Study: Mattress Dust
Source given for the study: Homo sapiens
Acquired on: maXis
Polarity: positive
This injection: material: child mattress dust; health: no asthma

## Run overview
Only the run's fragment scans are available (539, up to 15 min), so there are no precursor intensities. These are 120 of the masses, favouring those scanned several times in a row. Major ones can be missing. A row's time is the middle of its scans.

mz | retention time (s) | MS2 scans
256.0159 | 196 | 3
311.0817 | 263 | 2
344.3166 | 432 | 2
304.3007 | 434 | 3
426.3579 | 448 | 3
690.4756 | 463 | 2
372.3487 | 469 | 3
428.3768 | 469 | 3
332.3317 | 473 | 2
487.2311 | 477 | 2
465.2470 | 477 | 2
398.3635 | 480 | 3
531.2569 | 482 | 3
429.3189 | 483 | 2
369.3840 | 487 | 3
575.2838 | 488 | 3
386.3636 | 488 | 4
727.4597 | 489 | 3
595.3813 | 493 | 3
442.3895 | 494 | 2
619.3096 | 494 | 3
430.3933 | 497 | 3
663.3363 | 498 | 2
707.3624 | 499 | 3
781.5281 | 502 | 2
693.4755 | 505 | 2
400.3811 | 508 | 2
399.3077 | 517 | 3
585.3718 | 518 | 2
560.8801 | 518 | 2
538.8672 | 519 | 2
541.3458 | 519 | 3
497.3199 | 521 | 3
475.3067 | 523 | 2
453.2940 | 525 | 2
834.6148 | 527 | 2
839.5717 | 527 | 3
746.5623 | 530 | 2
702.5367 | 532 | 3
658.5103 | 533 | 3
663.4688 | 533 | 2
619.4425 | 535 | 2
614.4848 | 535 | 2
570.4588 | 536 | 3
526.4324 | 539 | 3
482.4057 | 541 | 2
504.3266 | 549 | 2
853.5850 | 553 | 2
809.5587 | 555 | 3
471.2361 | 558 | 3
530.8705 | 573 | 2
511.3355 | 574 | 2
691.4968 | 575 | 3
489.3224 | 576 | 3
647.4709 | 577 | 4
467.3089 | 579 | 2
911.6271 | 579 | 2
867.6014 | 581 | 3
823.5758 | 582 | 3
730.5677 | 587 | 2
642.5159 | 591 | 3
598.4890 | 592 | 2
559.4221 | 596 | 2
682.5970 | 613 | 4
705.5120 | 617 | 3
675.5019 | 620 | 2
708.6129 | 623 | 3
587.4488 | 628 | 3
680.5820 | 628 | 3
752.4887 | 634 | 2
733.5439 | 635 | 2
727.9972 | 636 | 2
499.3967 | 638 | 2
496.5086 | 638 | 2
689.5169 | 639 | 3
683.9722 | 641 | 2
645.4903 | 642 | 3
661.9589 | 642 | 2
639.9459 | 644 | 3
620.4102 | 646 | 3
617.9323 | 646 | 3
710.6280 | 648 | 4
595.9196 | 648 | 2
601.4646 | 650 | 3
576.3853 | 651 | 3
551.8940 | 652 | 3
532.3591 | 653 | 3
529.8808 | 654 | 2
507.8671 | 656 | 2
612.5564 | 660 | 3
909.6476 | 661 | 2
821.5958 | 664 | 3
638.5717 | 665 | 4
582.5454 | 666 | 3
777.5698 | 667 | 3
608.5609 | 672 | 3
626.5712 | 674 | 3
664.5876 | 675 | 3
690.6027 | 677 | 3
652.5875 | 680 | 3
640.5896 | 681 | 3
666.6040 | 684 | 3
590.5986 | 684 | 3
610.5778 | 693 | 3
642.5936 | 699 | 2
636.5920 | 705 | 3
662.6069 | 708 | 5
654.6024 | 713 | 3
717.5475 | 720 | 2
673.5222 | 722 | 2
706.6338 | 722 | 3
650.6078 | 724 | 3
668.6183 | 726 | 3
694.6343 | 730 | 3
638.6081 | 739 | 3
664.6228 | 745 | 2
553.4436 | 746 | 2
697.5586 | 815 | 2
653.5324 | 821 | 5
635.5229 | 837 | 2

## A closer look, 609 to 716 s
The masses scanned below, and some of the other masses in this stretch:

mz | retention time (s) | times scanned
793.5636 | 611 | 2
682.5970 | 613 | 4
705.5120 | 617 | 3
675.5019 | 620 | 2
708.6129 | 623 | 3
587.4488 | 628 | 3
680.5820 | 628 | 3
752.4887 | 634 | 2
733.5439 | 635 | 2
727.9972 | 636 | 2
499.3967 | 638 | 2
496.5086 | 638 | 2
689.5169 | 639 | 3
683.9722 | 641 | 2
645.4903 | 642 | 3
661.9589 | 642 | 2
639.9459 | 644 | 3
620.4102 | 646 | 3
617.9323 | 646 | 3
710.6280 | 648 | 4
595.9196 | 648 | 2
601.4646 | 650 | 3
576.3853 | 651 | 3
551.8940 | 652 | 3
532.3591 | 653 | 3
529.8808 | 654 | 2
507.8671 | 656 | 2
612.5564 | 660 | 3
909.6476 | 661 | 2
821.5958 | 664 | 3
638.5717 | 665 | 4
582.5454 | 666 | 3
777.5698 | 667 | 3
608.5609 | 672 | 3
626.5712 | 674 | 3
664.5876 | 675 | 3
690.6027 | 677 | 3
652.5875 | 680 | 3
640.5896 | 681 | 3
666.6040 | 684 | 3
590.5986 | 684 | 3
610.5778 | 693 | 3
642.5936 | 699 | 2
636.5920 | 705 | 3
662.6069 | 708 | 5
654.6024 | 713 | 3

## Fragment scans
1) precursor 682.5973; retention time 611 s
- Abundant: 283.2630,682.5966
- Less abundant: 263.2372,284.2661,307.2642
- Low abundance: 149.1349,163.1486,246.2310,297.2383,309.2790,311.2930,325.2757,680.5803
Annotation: Ion formula probably C41H80NO6+.
Assigned peaks: 163.1486: C12H19+; 263.2372: C18H31O+; 283.2630: C18H35O2+; 307.2642: C20H35O2+; 309.2790: C20H37O2+; 311.2930: C20H39O2+; 325.2757: C20H37O3+; 682.5966: C41H80NO6+ precursor

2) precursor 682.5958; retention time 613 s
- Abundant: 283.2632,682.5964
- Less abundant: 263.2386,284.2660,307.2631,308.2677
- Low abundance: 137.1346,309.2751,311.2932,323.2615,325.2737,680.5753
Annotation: Ion formula probably C41H80NO6+.
Assigned peaks: 263.2386: C18H31O+; 283.2632: C18H35O2+; 307.2631: C20H35O2+; 309.2751: C20H37O2+; 311.2932: C20H39O2+; 325.2737: C20H37O3+; 682.5964: C41H80NO6+ precursor

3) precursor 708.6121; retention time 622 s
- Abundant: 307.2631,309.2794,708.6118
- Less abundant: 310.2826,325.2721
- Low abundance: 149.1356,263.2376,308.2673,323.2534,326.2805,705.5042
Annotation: Ion formula probably C43H82NO6+.
Assigned peaks: 307.2631: C20H35O2+; 309.2794: C20H37O2+; 325.2721: C20H37O3+; 708.6118: C43H82NO6+ precursor

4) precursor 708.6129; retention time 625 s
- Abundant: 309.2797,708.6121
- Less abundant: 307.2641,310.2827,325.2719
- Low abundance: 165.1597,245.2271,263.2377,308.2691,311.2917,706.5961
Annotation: Ion formula probably C43H82NO6+.
Assigned peaks: 245.2271: C18H29+; 263.2377: C18H31O+; 307.2641: C20H35O2+; 309.2797: C20H37O2+; 311.2917: C20H39O2+; 325.2719: C20H37O3+; 708.6121: C43H82NO6+ precursor

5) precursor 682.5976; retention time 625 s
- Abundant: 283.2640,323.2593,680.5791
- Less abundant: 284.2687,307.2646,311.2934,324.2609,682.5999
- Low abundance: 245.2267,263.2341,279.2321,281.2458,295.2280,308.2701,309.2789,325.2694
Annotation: Ion formula probably C41H80NO6+.
Assigned peaks: 245.2267: C18H29+; 263.2341: C18H31O+; 283.2640: C18H35O2+; 295.2280: C18H31O3+; 307.2646: C20H35O2+; 309.2789: C20H37O2+; 311.2934: C20H39O2+; 323.2593: C20H35O3+; 682.5999: C41H80NO6+ precursor

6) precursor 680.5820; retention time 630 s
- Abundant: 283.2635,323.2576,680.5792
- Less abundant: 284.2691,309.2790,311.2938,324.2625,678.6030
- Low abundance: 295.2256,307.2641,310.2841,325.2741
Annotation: Tentative formulas, best first: C41H78NO6+, score 0.43. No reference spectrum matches.

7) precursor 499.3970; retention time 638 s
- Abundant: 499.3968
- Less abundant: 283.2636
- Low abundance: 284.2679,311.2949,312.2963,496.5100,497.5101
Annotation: Tentative formulas, best first: C29H55O6+, score 0.18. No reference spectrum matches.

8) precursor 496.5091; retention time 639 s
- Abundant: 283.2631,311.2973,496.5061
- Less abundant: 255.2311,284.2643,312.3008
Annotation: Tentative formulas, best first: C32H66NO2+, score 0.81. The first would be C32H65NO2 as [M+H]+. Assuming C32H66NO2+: peaks explained: 311.2973 C20H39O2+, 283.2631 C18H35O2+, 255.2311 C16H31O2+. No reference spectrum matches.

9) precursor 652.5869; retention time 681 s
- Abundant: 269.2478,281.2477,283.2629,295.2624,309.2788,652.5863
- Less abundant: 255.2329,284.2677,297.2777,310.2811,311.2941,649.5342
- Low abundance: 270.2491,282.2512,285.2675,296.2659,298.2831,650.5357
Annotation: Ion formula probably C40H78NO5+. Another ion of the same compound would help confirm this.
Assigned peaks: 255.2329: C16H31O2+; 269.2478: C17H33O2+; 281.2477: C18H33O2+; 283.2629: C18H35O2+; 295.2624: C19H35O2+; 297.2777: C19H37O2+; 309.2788: C20H37O2+; 311.2941: C20H39O2+; 652.5863: C40H78NO5+ precursor

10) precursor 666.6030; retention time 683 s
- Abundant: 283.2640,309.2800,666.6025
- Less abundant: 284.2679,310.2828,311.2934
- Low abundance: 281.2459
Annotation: C41H80NO5+; most likely C41H80NO5 as [M]+. No structure assigned.
Ranked candidates for C41H80NO5 [M]+: 20% CCCCCCCCC=CCCCCCCCC(=O)OCC[N+](C)(CCO)CCOC(=O)CCCCCCCCCCCCCCC (in silico); 80% not listed
Assigned peaks: 281.2459: C18H33O2+; 283.2640: C18H35O2+; 309.2800: C20H37O2+; 311.2934: C20H39O2+; 666.6025: C41H80NO5+ precursor

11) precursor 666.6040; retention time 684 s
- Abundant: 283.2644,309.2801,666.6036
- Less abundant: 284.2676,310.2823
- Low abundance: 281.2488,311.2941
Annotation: C41H80NO5+; most likely C41H80NO5 as [M]+. No structure assigned.
Ranked candidates for C41H80NO5 [M]+: 20% CCCCCCCCC=CCCCCCCCC(=O)OCC[N+](C)(CCO)CCOC(=O)CCCCCCCCCCCCCCC (in silico); 80% not listed
Assigned peaks: 283.2644: C18H35O2+; 309.2801: C20H37O2+; 311.2941: C20H39O2+; 666.6036: C41H80NO5+ precursor

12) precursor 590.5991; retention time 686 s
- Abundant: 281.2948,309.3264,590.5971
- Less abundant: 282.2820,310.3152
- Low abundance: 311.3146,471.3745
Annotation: Tentative formulas, best first: C38H76N3O+, score 0.63. The first would be C38H75N3O as [M+H]+. Assuming C38H76N3O+: assigned ions: 309.3264 C20H41N2+, 282.2820 C18H36NO+, 281.2948 C18H37N2+. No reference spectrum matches.

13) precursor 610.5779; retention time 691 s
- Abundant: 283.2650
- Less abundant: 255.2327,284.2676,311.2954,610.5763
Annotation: Ion formula probably C38H76NO4+.
Ranked candidates for C38H76NO4 [M]+: 36% bis(2-hexadecanoyloxyethyl)-dimethylazanium, CCCCCCCCCCCCCCCC(=O)OCC[N+](C)(C)CCOC(=O)CCCCCCCCCCCCCCC; 64% not listed
Assigned peaks: 255.2327: C16H31O2+; 283.2650: C18H35O2+; 311.2954: C20H39O2+; 610.5763: C38H76NO4+ precursor

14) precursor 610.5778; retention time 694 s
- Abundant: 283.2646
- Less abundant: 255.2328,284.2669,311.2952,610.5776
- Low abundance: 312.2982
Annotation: Ion formula probably C38H76NO4+.
Ranked candidates for C38H76NO4 [M]+: 36% bis(2-hexadecanoyloxyethyl)-dimethylazanium, CCCCCCCCCCCCCCCC(=O)OCC[N+](C)(C)CCOC(=O)CCCCCCCCCCCCCCC; 64% not listed
Assigned peaks: 255.2328: C16H31O2+; 283.2646: C18H35O2+; 311.2952: C20H39O2+; 610.5776: C38H76NO4+ precursor

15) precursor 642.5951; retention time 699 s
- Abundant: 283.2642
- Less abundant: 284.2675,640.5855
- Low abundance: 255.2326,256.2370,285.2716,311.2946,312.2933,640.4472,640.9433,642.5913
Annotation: Ion formula probably C39H78NO5+.

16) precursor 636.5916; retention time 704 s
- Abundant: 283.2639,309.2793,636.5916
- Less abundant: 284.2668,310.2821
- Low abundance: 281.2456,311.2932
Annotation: C40H78NO4+; most likely C40H78NO4 as [M]+. No structure assigned. Class: Fatty Acyls.
Ranked candidates for C40H78NO4 [M]+: 21% CCCCCCCCC=CCCCCCCCC(=O)OCC[N+](C)(C)CCOC(=O)CCCCCCCCCCCCCCC (in silico); 79% not listed
Assigned peaks: 281.2456: C18H33O2+; 283.2639: C18H35O2+; 309.2793: C20H37O2+; 311.2932: C20H39O2+; 636.5916: C40H78NO4+ precursor

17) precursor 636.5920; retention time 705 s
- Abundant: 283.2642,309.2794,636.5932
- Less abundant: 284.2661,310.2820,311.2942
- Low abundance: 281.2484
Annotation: C40H78NO4+; most likely C40H78NO4 as [M]+. No structure assigned. Class: Fatty Acyls.
Ranked candidates for C40H78NO4 [M]+: 21% CCCCCCCCC=CCCCCCCCC(=O)OCC[N+](C)(C)CCOC(=O)CCCCCCCCCCCCCCC (in silico); 79% not listed
Assigned peaks: 281.2484: C18H33O2+; 283.2642: C18H35O2+; 309.2794: C20H37O2+; 311.2942: C20H39O2+; 636.5932: C40H78NO4+ precursor

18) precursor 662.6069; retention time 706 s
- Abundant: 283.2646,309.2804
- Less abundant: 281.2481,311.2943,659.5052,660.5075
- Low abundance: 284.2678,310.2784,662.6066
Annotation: [M]+ of C42H80NO4; a weak lead is dimethyl-bis[2-[(Z)-octadec-9-enoyl]oxyethyl]azanium, CCCCCCCCC=CCCCCCCCC(=O)OCC[N+](C)(C)CCOC(=O)CCCCCCCC=CCCCCCCCC or something close to it. This scan alone may not settle the call.
Assigned peaks: 281.2481: C18H33O2+; 283.2646: C18H35O2+; 309.2804: C20H37O2+; 311.2943: C20H39O2+; 662.6066: C42H80NO4+ precursor

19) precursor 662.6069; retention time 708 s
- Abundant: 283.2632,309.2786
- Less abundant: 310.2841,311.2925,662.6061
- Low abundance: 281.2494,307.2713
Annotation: [M]+ of C42H80NO4; a weak lead is dimethyl-bis[2-[(Z)-octadec-9-enoyl]oxyethyl]azanium, CCCCCCCCC=CCCCCCCCC(=O)OCC[N+](C)(C)CCOC(=O)CCCCCCCC=CCCCCCCCC or something close to it. This scan alone may not settle the call.
Assigned peaks: 283.2632: C18H35O2+; 309.2786: C20H37O2+; 311.2925: C20H39O2+; 662.6061: C42H80NO4+ precursor

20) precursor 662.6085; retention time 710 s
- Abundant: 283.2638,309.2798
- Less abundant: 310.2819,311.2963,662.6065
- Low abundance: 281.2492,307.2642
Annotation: [M]+ of C42H80NO4; a weak lead is dimethyl-bis[2-[(Z)-octadec-9-enoyl]oxyethyl]azanium, CCCCCCCCC=CCCCCCCCC(=O)OCC[N+](C)(C)CCOC(=O)CCCCCCCC=CCCCCCCCC or something close to it. This scan alone may not settle the call.
Assigned peaks: 281.2492: C18H33O2+; 283.2638: C18H35O2+; 309.2798: C20H37O2+; 311.2963: C20H39O2+; 662.6065: C42H80NO4+ precursor

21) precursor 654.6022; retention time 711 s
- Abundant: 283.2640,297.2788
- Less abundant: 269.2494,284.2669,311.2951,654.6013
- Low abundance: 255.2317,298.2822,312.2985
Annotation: Ion formula probably C40H80NO5+.
Assigned peaks: 255.2317: C16H31O2+; 269.2494: C17H33O2+; 283.2640: C18H35O2+; 297.2788: C19H37O2+; 311.2951: C20H39O2+; 654.6013: C40H80NO5+ precursor

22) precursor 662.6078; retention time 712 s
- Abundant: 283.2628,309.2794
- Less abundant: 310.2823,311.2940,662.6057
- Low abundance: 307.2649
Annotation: [M]+ of C42H80NO4; a weak lead is dimethyl-bis[2-[(Z)-octadec-9-enoyl]oxyethyl]azanium, CCCCCCCCC=CCCCCCCCC(=O)OCC[N+](C)(C)CCOC(=O)CCCCCCCC=CCCCCCCCC or something close to it. This scan alone may not settle the call.
Assigned peaks: 283.2628: C18H35O2+; 307.2649: C20H35O2+; 309.2794: C20H37O2+; 311.2940: C20H39O2+; 662.6057: C42H80NO4+ precursor

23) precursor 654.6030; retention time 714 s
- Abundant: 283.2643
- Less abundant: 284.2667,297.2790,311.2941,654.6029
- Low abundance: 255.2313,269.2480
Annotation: Ion formula probably C40H80NO5+.
Assigned peaks: 255.2313: C16H31O2+; 269.2480: C17H33O2+; 283.2643: C18H35O2+; 297.2790: C19H37O2+; 311.2941: C20H39O2+; 654.6029: C40H80NO5+ precursor

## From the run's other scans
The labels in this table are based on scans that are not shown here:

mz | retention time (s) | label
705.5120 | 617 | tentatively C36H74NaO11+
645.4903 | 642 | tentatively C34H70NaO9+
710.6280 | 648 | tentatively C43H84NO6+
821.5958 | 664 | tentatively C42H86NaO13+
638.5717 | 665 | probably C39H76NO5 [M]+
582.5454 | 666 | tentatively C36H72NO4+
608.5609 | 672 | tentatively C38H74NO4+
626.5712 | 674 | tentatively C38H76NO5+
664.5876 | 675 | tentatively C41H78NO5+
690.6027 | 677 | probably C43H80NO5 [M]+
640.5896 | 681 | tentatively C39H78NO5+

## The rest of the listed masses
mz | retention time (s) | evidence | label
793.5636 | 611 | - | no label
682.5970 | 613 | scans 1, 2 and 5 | tentatively C41H80NO6+
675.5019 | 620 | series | likely an ethoxylated polymer, one of a series with steps of C2H4O
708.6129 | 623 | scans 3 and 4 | tentatively C43H82NO6+
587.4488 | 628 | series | likely an ethoxylated polymer, one of a series with steps of C2H4O
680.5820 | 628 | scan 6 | no label
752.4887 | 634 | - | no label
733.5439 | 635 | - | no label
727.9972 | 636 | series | likely an ethoxylated polymer, one of a series with steps of C2H4O
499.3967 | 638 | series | likely an ethoxylated polymer, one of a series with steps of C2H4O
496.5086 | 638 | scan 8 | no label
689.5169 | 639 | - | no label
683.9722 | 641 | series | likely an ethoxylated polymer, one of a series with steps of C2H4O
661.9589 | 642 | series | likely an ethoxylated polymer, one of a series with steps of C2H4O
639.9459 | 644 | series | likely an ethoxylated polymer, one of a series with steps of C2H4O
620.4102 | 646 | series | likely an ethoxylated polymer, one of a series with steps of C2H4O
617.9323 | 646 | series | likely an ethoxylated polymer, one of a series with steps of C2H4O
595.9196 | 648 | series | likely an ethoxylated polymer, one of a series with steps of C2H4O
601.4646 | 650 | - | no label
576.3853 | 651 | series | likely an ethoxylated polymer, one of a series with steps of C2H4O
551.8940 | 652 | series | likely an ethoxylated polymer, one of a series with steps of C2H4O
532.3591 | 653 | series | likely an ethoxylated polymer, one of a series with steps of C2H4O
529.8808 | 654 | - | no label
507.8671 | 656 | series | likely an ethoxylated polymer, one of a series with steps of C2H4O
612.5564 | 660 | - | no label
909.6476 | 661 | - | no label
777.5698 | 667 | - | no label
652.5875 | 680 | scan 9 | tentatively C40H78NO5+
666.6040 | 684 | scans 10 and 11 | probably C41H80NO5 [M]+
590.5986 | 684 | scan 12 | no label
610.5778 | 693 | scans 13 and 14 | tentatively C38H76NO4+
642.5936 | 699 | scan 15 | perhaps an isotope peak of C39H78NO5+
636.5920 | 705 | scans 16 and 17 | probably C40H78NO4 [M]+
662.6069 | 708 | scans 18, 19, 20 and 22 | tentatively dimethyl-bis[2-[(Z)-octadec-9-enoyl]oxyethyl]azanium or an isomer, C42H80NO4 [M]+, usually a lab contaminant
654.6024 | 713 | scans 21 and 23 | tentatively C40H80NO5+